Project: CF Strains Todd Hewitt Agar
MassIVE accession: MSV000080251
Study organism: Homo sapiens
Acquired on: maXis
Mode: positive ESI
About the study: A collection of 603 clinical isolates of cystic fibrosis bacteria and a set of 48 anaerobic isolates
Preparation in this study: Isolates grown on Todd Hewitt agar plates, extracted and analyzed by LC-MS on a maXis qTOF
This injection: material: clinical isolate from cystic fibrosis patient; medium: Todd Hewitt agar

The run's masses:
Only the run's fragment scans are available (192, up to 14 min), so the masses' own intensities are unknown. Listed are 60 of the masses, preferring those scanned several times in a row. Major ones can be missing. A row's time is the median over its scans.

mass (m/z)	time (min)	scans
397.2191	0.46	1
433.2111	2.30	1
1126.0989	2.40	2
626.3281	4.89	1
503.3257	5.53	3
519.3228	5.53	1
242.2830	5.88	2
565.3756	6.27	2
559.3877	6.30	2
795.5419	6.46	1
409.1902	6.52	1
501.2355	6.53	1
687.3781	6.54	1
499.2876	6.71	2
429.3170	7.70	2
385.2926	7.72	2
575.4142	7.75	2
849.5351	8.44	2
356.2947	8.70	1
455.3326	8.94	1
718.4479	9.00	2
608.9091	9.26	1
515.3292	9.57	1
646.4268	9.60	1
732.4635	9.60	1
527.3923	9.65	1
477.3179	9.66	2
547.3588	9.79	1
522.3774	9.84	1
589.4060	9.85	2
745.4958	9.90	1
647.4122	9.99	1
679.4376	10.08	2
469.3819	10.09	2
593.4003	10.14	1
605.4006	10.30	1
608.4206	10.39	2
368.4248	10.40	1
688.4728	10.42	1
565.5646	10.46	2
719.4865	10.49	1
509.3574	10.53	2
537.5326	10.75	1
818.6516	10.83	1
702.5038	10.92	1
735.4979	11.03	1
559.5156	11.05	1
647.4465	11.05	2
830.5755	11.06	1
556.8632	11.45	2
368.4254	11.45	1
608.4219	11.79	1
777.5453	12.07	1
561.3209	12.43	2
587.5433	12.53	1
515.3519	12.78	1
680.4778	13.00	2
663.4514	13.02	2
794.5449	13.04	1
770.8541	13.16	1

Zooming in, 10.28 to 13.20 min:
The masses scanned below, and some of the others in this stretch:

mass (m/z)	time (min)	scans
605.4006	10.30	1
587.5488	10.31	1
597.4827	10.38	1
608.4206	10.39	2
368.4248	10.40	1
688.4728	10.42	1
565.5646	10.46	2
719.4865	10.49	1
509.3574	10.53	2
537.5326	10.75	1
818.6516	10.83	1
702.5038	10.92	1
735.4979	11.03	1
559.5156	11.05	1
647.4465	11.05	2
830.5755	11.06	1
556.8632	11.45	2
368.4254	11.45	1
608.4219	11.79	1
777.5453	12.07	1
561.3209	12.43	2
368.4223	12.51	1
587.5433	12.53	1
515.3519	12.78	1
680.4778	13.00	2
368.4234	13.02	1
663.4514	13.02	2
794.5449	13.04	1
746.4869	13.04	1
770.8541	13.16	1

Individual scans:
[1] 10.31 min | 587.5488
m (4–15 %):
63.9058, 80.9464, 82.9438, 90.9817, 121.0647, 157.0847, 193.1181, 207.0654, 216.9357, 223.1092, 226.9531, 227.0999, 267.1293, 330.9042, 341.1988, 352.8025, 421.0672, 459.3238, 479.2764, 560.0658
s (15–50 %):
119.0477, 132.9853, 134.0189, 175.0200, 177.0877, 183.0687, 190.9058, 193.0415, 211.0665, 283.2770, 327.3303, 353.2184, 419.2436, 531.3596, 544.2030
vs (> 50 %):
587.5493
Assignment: Best ion formula, uncertain: C36H72N2NaO2+. Another ion of the same compound would help confirm this. Much of the strong signal is not assigned to this ion.

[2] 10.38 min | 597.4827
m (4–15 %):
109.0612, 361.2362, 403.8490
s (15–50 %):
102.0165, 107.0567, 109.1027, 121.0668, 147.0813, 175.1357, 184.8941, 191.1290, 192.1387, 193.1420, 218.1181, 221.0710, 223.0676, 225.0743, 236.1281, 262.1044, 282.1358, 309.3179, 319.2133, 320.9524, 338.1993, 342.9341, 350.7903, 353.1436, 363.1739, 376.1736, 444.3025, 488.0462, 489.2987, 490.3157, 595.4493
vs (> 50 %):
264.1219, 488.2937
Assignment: Best ion formula, uncertain: C34H65N2O6+. Another ion of the same compound would help confirm this.

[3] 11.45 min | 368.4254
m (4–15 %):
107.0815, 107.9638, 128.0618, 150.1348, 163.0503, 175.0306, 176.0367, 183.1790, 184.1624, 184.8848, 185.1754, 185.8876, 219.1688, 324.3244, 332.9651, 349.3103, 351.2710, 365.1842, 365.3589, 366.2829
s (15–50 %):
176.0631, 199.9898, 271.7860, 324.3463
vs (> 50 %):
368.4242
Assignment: Best ion formula, uncertain: C25H54N+. Much of the strong signal is not assigned to this ion.

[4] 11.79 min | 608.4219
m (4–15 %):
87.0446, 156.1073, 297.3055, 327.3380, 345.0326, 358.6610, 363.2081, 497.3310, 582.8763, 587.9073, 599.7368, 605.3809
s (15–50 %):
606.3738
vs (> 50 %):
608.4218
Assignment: Best ion formula, uncertain: C38H55N3NaO2+. Another ion of the same compound would help confirm this.

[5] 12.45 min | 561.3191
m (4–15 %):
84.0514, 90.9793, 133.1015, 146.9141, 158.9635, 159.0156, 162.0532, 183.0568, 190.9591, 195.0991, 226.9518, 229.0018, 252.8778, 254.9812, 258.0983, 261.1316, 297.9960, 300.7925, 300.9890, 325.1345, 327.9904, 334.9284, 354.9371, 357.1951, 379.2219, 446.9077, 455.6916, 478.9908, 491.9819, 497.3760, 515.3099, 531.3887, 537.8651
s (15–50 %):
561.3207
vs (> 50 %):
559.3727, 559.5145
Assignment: Mass differences fit CH2O2 to 515.3099. Low-mass fragments fit 133.1015 C10H13+.

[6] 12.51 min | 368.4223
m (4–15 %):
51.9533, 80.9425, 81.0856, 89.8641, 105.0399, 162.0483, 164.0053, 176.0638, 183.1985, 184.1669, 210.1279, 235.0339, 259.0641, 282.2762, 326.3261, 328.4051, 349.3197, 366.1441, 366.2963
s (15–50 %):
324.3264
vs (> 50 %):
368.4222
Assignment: Best ion formula, uncertain: C25H54N+. This scan alone may not settle the call.

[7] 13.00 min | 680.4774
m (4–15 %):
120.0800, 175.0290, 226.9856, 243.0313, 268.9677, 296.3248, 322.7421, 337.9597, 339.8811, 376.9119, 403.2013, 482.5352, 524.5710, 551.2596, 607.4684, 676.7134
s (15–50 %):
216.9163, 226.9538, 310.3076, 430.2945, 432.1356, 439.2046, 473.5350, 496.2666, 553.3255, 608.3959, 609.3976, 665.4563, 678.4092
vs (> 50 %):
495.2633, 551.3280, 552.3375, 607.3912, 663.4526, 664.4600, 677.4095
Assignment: Best ion formula, uncertain: C42H67NO4P+. Estimated probability 0.58.
Fragment ions:
- m/z 310.3076 C20H40NO+
- m/z 403.2013 C23H32O4P+
- m/z 439.2046 C26H32O4P+
- m/z 495.2633 C30H40O4P+
- m/z 551.3280 C34H48O4P+
- m/z 607.3912 C38H56O4P+
- m/z 663.4526 C42H64O4P+

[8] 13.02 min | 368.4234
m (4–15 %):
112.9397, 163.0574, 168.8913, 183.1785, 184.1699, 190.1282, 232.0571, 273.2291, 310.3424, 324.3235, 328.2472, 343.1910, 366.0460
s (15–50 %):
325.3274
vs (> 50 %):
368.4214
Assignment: Best ion formula, uncertain: C25H54N+. This scan alone may not settle the call.

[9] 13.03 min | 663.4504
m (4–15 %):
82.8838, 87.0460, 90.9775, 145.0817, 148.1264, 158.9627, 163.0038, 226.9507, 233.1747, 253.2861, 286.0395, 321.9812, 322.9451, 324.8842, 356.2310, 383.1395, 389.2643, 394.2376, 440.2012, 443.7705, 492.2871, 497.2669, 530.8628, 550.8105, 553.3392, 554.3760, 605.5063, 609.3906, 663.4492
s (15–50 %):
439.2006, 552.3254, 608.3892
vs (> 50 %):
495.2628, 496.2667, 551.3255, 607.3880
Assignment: Likely Tris(2,4-di-tert-butylphenyl)phosphate, CC(C)(C)c1ccc(OP(=O)(Oc2ccc(C(C)(C)C)cc2C(C)(C)C)Oc2ccc(C(C)(C)C)cc2C(C)(C)C)c(C(C)(C)C)c1 or a close isomer (C42H63O4P, [M+H]+). Estimated probability 0.72. Class: Organic phosphoric acids and derivatives.
Candidates for C42H63O4P [M+H]+, with the chance of each:
- Tris(2,4-di-tert-butylphenyl)phosphate, CC(C)(C)c1ccc(OP(=O)(Oc2ccc(C(C)(C)C)cc2C(C)(C)C)Oc2ccc(C(C)(C)C)cc2C(C)(C)C)c(C(C)(C)C)c1 40%
- not listed 60%
Fragment ions:
- m/z 253.2861 C18H37+
- m/z 383.1395 C22H24O4P+
- m/z 439.2006 C26H32O4P+
- m/z 495.2628 C30H40O4P+
- m/z 551.3255 C34H48O4P+
- m/z 553.3392 C34H50O4P+
- m/z 607.3880 C38H56O4P+
- m/z 663.4492 C42H64O4P+ (precursor)

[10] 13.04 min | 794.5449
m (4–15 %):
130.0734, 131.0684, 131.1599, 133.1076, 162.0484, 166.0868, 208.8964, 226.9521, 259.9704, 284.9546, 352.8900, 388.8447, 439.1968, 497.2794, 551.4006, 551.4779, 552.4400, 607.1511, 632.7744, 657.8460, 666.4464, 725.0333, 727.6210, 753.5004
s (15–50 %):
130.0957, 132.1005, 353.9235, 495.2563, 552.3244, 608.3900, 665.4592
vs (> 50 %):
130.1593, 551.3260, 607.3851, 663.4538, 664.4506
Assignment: Low-mass fragments fit 130.1593 C8H20N+, 130.0957 C5H12N3O+.

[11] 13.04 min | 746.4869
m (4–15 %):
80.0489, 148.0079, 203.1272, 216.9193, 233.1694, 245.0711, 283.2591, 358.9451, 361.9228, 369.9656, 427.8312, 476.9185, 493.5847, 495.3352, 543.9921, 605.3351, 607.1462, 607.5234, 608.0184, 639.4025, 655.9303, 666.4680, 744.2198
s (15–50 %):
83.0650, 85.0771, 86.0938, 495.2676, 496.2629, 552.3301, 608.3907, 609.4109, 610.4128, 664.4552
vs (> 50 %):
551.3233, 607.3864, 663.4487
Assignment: Low-mass fragments fit 85.0771 C4H9N2+, 80.0489 C5H6N+.

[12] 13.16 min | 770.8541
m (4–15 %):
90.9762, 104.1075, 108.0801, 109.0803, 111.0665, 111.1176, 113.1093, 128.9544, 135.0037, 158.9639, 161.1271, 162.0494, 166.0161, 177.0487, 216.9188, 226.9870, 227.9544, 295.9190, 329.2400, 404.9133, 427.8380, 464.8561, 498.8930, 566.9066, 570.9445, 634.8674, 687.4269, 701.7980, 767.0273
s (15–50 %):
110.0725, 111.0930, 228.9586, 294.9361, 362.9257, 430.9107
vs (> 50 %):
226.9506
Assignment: Reads as salt cluster ion. This scan alone may not settle the call. Estimated probability 0.87.

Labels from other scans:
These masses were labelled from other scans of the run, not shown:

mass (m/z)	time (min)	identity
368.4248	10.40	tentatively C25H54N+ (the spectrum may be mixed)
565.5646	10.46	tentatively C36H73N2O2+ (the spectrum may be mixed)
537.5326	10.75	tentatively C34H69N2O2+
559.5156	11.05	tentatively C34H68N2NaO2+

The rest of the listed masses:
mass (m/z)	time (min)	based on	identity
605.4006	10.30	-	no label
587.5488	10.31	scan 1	tentatively C36H72N2NaO2+ (the spectrum may be mixed)
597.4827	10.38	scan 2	tentatively C34H65N2O6+
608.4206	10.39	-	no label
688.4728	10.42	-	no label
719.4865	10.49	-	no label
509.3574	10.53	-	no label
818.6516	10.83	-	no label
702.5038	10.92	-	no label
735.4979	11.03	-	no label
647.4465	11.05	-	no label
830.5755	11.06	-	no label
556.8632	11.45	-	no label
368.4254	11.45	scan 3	tentatively C25H54N+ (the spectrum may be mixed)
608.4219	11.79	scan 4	tentatively C38H55N3NaO2+
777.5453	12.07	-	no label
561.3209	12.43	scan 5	no label
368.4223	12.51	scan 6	tentatively C25H54N+
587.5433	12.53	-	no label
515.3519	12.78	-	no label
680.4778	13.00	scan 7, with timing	probably [M+NH4]+ of the molecule that gives 663.4514 (likely Tris(2,4-di-tert-butylphenyl)phosphate or an isomer), usually a lab contaminant
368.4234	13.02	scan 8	tentatively C25H54N+
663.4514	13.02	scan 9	likely Tris(2,4-di-tert-butylphenyl)phosphate or an isomer, C42H63O4P [M+H]+, usually a lab contaminant
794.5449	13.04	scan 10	no label
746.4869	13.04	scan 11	no label
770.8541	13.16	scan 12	probably a salt cluster ion

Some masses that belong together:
- At 13.02 min, 2 masses probably come from one molecule, likely Tris(2,4-di-tert-butylphenyl)phosphate or an isomer (C42H63O4P), usually a lab contaminant: 663.4514 [M+H]+ and 680.4778 [M+NH4]+.